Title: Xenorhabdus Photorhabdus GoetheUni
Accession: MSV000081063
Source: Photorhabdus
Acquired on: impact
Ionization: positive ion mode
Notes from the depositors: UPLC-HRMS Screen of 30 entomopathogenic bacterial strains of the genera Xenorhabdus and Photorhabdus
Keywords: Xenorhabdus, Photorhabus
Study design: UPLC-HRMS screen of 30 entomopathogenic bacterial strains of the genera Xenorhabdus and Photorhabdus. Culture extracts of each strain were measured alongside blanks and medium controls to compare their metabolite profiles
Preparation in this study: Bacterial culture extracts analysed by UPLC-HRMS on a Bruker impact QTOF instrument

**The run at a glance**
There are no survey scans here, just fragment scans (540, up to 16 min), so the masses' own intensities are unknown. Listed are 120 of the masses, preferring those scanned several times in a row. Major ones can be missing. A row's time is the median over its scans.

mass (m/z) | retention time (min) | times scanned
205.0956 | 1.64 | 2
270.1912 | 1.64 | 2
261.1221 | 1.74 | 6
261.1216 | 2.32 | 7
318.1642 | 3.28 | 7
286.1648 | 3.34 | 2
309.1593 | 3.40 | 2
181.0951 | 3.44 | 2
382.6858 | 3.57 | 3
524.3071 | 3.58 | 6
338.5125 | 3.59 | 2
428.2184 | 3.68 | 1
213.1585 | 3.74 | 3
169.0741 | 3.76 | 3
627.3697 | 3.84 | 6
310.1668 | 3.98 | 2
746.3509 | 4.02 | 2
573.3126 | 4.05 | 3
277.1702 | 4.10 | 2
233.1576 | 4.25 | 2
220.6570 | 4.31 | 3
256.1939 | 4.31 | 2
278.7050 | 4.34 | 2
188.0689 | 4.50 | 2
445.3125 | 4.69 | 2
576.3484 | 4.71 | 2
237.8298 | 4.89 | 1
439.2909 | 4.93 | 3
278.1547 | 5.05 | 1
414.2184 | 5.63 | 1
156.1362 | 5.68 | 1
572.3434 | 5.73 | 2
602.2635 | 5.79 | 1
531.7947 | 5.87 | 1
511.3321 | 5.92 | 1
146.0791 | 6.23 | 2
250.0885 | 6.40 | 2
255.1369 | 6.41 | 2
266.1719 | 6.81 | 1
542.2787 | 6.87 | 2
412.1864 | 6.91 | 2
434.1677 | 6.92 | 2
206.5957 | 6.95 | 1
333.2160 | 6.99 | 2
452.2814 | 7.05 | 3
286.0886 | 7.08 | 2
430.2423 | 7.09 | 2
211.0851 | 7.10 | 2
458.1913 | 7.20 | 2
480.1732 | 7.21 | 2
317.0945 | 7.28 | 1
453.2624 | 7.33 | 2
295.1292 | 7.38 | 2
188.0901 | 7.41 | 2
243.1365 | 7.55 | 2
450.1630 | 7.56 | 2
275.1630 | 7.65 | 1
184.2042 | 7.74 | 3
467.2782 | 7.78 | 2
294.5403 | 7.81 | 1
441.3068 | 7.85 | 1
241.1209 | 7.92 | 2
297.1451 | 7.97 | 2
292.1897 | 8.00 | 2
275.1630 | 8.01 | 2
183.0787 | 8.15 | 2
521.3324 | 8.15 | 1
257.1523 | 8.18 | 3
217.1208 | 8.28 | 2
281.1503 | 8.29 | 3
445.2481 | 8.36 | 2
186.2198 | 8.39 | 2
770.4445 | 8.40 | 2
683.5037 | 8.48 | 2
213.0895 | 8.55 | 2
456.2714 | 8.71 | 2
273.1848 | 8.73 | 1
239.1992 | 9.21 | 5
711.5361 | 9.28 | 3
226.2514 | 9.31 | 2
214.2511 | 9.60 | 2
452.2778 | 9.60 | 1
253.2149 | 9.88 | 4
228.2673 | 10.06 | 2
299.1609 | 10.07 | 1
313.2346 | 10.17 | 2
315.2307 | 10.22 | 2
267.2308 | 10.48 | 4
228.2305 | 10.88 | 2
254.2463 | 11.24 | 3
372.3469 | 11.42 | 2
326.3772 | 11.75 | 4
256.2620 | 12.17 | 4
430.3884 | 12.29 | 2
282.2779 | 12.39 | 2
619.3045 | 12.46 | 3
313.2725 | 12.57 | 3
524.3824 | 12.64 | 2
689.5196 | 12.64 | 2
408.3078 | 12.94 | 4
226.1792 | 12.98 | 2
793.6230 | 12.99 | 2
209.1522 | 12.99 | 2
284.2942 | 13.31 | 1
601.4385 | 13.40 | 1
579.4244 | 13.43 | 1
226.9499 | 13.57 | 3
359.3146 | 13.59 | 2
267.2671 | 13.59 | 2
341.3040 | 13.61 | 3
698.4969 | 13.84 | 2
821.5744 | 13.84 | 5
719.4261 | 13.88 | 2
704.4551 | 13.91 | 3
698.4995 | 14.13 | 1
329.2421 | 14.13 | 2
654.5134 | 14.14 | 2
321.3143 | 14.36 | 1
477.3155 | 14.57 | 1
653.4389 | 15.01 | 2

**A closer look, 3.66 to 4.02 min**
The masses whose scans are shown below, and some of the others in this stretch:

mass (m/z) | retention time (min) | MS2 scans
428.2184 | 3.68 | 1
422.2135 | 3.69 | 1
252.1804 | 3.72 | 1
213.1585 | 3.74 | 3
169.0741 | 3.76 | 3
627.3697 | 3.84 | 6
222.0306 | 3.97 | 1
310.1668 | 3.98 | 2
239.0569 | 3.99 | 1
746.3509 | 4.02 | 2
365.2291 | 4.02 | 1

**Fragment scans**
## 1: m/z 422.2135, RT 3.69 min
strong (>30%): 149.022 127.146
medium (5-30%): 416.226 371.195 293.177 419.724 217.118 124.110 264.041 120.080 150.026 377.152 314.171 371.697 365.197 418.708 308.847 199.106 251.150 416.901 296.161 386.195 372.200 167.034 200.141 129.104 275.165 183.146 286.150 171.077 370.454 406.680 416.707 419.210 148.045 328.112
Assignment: Mass differences fit C2H7N to 377.152. Small ions: 127.146 C9H19+. No formula scored well. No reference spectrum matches.

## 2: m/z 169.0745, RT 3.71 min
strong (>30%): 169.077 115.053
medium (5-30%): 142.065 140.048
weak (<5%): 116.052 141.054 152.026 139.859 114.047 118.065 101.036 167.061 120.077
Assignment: Ranked ion formulas (unconfirmed): C11H9N2+ 0.92. If right, neutral C11H8N2, [M+H]+. Under C11H9N2+: fragments: 142.065 C10H8N+, 140.048 C10H6N+, 115.053 C9H7+. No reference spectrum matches.

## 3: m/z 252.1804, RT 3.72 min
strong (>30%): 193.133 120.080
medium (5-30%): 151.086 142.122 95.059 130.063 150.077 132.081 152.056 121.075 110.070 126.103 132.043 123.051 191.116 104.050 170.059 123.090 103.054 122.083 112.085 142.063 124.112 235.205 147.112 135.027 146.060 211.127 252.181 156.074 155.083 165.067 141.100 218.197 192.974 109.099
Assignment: Small ions: 124.112 C8H14N+. No formula scored well. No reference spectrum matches.

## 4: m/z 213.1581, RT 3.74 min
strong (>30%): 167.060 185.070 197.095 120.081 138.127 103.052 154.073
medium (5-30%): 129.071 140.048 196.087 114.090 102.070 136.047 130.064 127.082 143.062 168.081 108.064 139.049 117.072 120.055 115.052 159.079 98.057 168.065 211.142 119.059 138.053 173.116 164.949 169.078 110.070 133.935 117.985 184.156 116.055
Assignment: Mass differences fit C2H5NO2 to 138.127. Small ions: 138.127 C9H16N+. No formula scored well. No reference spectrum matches.

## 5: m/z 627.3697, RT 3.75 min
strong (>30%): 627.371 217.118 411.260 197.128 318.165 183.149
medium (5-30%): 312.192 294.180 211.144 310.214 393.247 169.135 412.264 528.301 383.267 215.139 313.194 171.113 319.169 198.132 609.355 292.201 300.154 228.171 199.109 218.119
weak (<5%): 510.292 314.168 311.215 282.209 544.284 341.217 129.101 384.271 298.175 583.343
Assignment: [M+H]+ of C29H50N6O9; a weak lead is CCC(C)C(NC(=O)C1CCCN1C(=O)C(N)C(C)C)C(=O)NC(C(=O)N1CCCC1C(=O)NC(C(=O)O)C(C)O)C(C)O or something close to it. Class: Polypeptides.
Assigned peaks: 129.101: C6H13N2O+; 171.113: C8H15N2O2+; 183.149: C10H19N2O+; 197.128: C10H17N2O2+; 199.109: C14H15O+; 282.209: C10H28N5O4+; 310.214: C21H28NO+; 314.168: C14H24N3O5+; 411.260: C20H35N4O5+; 510.292: C24H40N5O7+; 528.301: C24H42N5O8+ (loss of C5H9NO); 583.343: C27H47N6O8+ (loss of C2H4O); 609.355: C29H49N6O8+ (loss of H2O); 627.371: precursor
Candidates for C29H50N6O9 [M+H]+, with the chance of each: 0.38 CCC(C)C(NC(=O)C1CCCN1C(=O)C(N)C(C)C)C(=O)NC(C(=O)N1CCCC1C(=O)NC(C(=O)O)C(C)O)C(C)O; 0.04 CC(C)CC(NC(=O)C1CCCN1C(=O)C(N)C(C)C)C(=O)NC(C(=O)N1CCCC1C(=O)NC(C(=O)O)C(C)O)C(C)O (in silico); 0.58 other

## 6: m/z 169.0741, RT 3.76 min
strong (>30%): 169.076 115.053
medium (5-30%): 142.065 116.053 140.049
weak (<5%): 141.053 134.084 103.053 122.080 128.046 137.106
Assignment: The ion is C11H9N2+. Class: Indoles and derivatives. A better scan would help confirm this.
Assigned peaks: 115.053: C9H7+ (loss of C2H2N2); 140.049: C10H6N+ (loss of CH3N); 142.065: C10H8N+ (loss of HCN); 169.076: precursor

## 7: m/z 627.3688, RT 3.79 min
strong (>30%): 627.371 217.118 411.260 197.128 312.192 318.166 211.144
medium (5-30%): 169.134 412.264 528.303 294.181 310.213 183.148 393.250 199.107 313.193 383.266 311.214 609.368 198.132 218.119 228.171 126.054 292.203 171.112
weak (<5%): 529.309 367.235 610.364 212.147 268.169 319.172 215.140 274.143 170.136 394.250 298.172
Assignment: [M+H]+ of C29H50N6O9; a weak lead is CCC(C)C(NC(=O)C1CCCN1C(=O)C(N)C(C)C)C(=O)NC(C(=O)N1CCCC1C(=O)NC(C(=O)O)C(C)O)C(C)O or something close to it. Class: Polypeptides.
Assigned peaks: 126.054: C6H8NO2+; 169.134: C9H17N2O+; 171.112: C8H15N2O2+; 183.148: C10H19N2O+; 199.107: C9H15N2O3+; 215.140: C15H19O+; 268.169: C18H22NO+; 274.143: C16H20NO3+; 367.235: C18H31N4O4+; 383.266: C24H35N2O2+; 394.250: C17H36N3O7+; 411.260: C20H35N4O5+; 528.303: C24H42N5O8+ (loss of C5H9NO); 627.371: precursor
Candidates for C29H50N6O9 [M+H]+, with the chance of each: 0.38 CCC(C)C(NC(=O)C1CCCN1C(=O)C(N)C(C)C)C(=O)NC(C(=O)N1CCCC1C(=O)NC(C(=O)O)C(C)O)C(C)O; 0.04 CC(C)CC(NC(=O)C1CCCN1C(=O)C(N)C(C)C)C(=O)NC(C(=O)N1CCCC1C(=O)NC(C(=O)O)C(C)O)C(C)O (in silico); 0.58 other

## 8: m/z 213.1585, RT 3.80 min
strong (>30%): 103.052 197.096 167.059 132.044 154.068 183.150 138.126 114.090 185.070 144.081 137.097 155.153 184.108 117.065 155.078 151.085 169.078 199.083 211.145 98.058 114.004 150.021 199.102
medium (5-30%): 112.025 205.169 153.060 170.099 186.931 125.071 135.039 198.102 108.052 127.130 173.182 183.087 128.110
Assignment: Mass differences fit C2H5NO2 to 138.126. Small ions: 155.153 C9H19N2+. No formula scored well. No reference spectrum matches.

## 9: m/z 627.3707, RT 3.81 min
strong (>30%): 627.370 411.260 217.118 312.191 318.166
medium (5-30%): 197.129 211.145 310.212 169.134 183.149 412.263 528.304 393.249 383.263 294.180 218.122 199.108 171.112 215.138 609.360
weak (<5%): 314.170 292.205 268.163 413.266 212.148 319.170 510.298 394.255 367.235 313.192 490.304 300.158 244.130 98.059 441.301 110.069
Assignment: [M+H]+ of C29H50N6O9; a weak lead is CCC(C)C(NC(=O)C1CCCN1C(=O)C(N)C(C)C)C(=O)NC(C(=O)N1CCCC1C(=O)NC(C(=O)O)C(C)O)C(C)O or something close to it. Class: Polypeptides.
Assigned peaks: 169.134: C9H17N2O+; 171.112: C8H15N2O2+; 183.149: C10H19N2O+; 215.138: C10H19N2O3+; 268.163: C13H22N3O3+; 292.205: C21H26N+; 393.249: C20H33N4O4+; 411.260: C20H35N4O5+; 609.360: C29H49N6O8+ (loss of H2O); 627.370: precursor
Candidates for C29H50N6O9 [M+H]+, with the chance of each: 0.38 CCC(C)C(NC(=O)C1CCCN1C(=O)C(N)C(C)C)C(=O)NC(C(=O)N1CCCC1C(=O)NC(C(=O)O)C(C)O)C(C)O; 0.04 CC(C)CC(NC(=O)C1CCCN1C(=O)C(N)C(C)C)C(=O)NC(C(=O)N1CCCC1C(=O)NC(C(=O)O)C(C)O)C(C)O (in silico); 0.58 other

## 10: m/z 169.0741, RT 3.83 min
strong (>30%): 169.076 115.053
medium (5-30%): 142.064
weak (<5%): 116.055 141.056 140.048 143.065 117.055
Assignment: [M+H]+ of C11H8N2; best candidate, uncertain: Norharman, c1ccc2c(c1)[nH]c1cnccc12.
Assigned peaks: 115.053: C9H7+ (loss of C2H2N2); 140.048: C10H6N+ (loss of CH3N); 142.064: C10H8N+ (loss of HCN); 169.076: precursor
Candidates for C11H8N2 [M+H]+, with the chance of each: 0.58 Norharman, c1ccc2c(c1)[nH]c1cnccc12; 0.05 5-Carboline, c1ccc2c(c1)[nH]c1ccncc12; 0.37 other

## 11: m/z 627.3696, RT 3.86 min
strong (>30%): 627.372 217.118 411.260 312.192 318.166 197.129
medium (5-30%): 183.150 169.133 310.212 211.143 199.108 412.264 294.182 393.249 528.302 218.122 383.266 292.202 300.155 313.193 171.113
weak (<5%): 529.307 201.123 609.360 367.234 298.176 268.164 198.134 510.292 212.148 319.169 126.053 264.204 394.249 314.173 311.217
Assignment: [M+H]+ of C29H50N6O9; a weak lead is CCC(C)C(NC(=O)C1CCCN1C(=O)C(N)C(C)C)C(=O)NC(C(=O)N1CCCC1C(=O)NC(C(=O)O)C(C)O)C(C)O or something close to it.
Assigned peaks: 126.053: C6H8NO2+; 169.133: C9H17N2O+; 171.113: C8H15N2O2+; 197.129: C15H17+; 211.143: C11H19N2O2+; 294.182: C20H24NO+; 367.234: C18H31N4O4+; 383.266: C24H35N2O2+; 393.249: C20H33N4O4+; 411.260: C20H35N4O5+; 510.292: C24H40N5O7+; 528.302: C24H42N5O8+ (loss of C5H9NO); 609.360: C29H49N6O8+ (loss of H2O); 627.372: precursor
Candidates for C29H50N6O9 [M+H]+, with the chance of each: 0.38 CCC(C)C(NC(=O)C1CCCN1C(=O)C(N)C(C)C)C(=O)NC(C(=O)N1CCCC1C(=O)NC(C(=O)O)C(C)O)C(C)O; 0.04 CC(C)CC(NC(=O)C1CCCN1C(=O)C(N)C(C)C)C(=O)NC(C(=O)N1CCCC1C(=O)NC(C(=O)O)C(C)O)C(C)O (in silico); 0.58 other

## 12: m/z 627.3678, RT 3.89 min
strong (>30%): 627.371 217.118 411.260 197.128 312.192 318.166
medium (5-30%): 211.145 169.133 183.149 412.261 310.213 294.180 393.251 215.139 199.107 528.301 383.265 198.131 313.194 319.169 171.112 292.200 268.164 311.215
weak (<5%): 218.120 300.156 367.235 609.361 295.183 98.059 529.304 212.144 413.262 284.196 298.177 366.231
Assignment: [M+H]+ of C29H50N6O9; a weak lead is CCC(C)C(NC(=O)C1CCCN1C(=O)C(N)C(C)C)C(=O)NC(C(=O)N1CCCC1C(=O)NC(C(=O)O)C(C)O)C(C)O or something close to it. Class: Polypeptides.
Assigned peaks: 98.059: C5H8NO+; 169.133: C9H17N2O+; 171.112: C8H15N2O2+; 183.149: C10H19N2O+; 197.128: C10H17N2O2+; 199.107: C9H15N2O3+; 211.145: C16H19+; 292.200: C16H26N3O2+; 300.156: C18H22NO3+; 411.260: C20H35N4O5+; 528.301: C24H42N5O8+ (loss of C5H9NO); 609.361: C29H49N6O8+ (loss of H2O); 627.371: precursor
Candidates for C29H50N6O9 [M+H]+, with the chance of each: 0.38 CCC(C)C(NC(=O)C1CCCN1C(=O)C(N)C(C)C)C(=O)NC(C(=O)N1CCCC1C(=O)NC(C(=O)O)C(C)O)C(C)O; 0.04 CC(C)CC(NC(=O)C1CCCN1C(=O)C(N)C(C)C)C(=O)NC(C(=O)N1CCCC1C(=O)NC(C(=O)O)C(C)O)C(C)O (in silico); 0.58 other

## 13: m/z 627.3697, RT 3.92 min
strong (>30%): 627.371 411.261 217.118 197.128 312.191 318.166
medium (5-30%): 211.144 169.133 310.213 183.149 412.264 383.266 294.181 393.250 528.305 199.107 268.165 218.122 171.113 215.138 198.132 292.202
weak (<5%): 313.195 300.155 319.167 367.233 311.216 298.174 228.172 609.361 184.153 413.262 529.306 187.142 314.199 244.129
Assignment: [M+H]+ of C29H50N6O9; a weak lead is CCC(C)C(NC(=O)C1CCCN1C(=O)C(N)C(C)C)C(=O)NC(C(=O)N1CCCC1C(=O)NC(C(=O)O)C(C)O)C(C)O or something close to it. Class: Polypeptides.
Assigned peaks: 169.133: C9H17N2O+; 171.113: C8H15N2O2+; 183.149: C10H19N2O+; 197.128: C10H17N2O2+; 199.107: C9H15N2O3+; 215.138: C10H19N2O3+; 228.172: C16H22N+; 383.266: C24H35N2O2+; 393.250: C20H33N4O4+; 411.261: C20H35N4O5+; 609.361: C29H49N6O8+ (loss of H2O); 627.371: precursor
Candidates for C29H50N6O9 [M+H]+, with the chance of each: 0.38 CCC(C)C(NC(=O)C1CCCN1C(=O)C(N)C(C)C)C(=O)NC(C(=O)N1CCCC1C(=O)NC(C(=O)O)C(C)O)C(C)O; 0.04 CC(C)CC(NC(=O)C1CCCN1C(=O)C(N)C(C)C)C(=O)NC(C(=O)N1CCCC1C(=O)NC(C(=O)O)C(C)O)C(C)O (in silico); 0.58 other

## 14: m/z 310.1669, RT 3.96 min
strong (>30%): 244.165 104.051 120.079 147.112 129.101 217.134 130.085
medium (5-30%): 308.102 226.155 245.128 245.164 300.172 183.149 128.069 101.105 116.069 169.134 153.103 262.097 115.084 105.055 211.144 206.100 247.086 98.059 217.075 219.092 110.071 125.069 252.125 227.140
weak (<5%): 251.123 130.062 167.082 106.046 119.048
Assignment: Small ions: 116.069 C5H10NO2+, 115.084 C5H11N2O+, 101.105 C5H13N2+. No formula scored well. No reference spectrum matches.

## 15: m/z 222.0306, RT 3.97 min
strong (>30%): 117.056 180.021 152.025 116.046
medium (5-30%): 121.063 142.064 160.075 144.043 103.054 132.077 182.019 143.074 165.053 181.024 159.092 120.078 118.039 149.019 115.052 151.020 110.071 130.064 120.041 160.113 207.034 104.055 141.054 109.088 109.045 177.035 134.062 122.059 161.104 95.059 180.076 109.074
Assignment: Likely formula C11H8ClNO2 ([M+H]+, ion C11H9ClNO2+).
Assigned peaks: 103.054: C8H7+; 115.052: C9H7+; 121.063: C8H9O+; 122.059: C7H8NO+ (loss of C4HClO); 130.064: C9H8N+ (loss of C2HClO2); 142.064: C10H8N+ (loss of CHClO2); 144.043: C9H6NO+ (loss of C2H3ClO); 152.025: C8H7ClN+ (loss of C3H2O2); 180.021: C9H7ClNO+ (loss of C2H2O)

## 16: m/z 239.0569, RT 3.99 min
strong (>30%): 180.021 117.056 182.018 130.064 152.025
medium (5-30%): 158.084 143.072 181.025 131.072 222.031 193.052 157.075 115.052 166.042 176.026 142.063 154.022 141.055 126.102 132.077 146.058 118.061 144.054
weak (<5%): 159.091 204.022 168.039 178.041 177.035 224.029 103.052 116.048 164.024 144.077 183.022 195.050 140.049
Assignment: Elutes with scan 15, and the two masses fit one molecule, C11H8ClNO2, as [M+H]+ there and [M+NH4]+ here. So this ion is probably C11H12ClN2O2+.
Assigned peaks: 103.052: C8H7+; 115.052: C9H7+; 116.048: C8H6N+; 130.064: C9H8N+; 142.063: C10H8N+ (loss of CH4ClNO2); 146.058: C9H8NO+ (loss of C2H4ClNO); 152.025: C8H7ClN+ (loss of C3H5NO2); 157.075: C10H9N2+ (loss of CH3ClO2); 159.091: C10H11N2+ (loss of CHClO2); 164.024: C9H7ClN+ (loss of C2H5NO2); 166.042: C9H9ClN+ (loss of C2H3NO2); 176.026: C10H7ClN+ (loss of CH5NO2); 178.041: C10H9ClN+ (loss of CH3NO2); 180.021: C9H7ClNO+ (loss of C2H5NO); 193.052: C10H10ClN2+ (loss of CH2O2); 222.031: C11H9ClNO2+ (loss of NH3)
Candidates for C11H11ClN2O2 [M+H]+, with the chance of each: 0.13 NC(Cc1c[nH]c2cc(Cl)ccc12)C(=O)O; 0.11 NC(Cc1c[nH]c2c(Cl)cccc12)C(=O)O; 0.05 2-amino-3-(4-chloro-1H-indol-3-yl)propanoic acid, NC(Cc1c[nH]c2cccc(Cl)c12)C(=O)O; 0.71 other

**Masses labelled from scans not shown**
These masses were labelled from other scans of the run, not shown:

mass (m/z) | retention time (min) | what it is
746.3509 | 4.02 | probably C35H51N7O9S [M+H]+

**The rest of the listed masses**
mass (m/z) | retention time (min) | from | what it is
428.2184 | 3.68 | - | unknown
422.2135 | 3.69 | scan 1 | unknown
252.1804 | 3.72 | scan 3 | unknown
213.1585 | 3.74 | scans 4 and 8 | unknown
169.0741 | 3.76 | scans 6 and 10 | tentatively Norharman, C11H8N2 [M+H]+
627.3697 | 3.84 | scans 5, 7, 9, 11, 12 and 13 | tentatively CCC(C)C(NC(=O)C1CCCN1C(=O)C(N)C(C)C)C(=O)NC(C(=O)N1CCCC1C(=O)NC(C(=O)O)C(C)O)C(C)O or an isomer, C29H50N6O9 [M+H]+
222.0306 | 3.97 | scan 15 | probably C11H8ClNO2 [M+H]+
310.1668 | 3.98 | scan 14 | unknown
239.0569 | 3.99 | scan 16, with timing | probably [M+NH4]+ of the molecule that gives 222.0306 (C11H8ClNO2)
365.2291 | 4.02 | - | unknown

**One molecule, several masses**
- At 3.97 min, 2 masses probably come from one molecule, C11H8ClNO2: 222.0306 [M+H]+ and 239.0569 [M+NH4]+.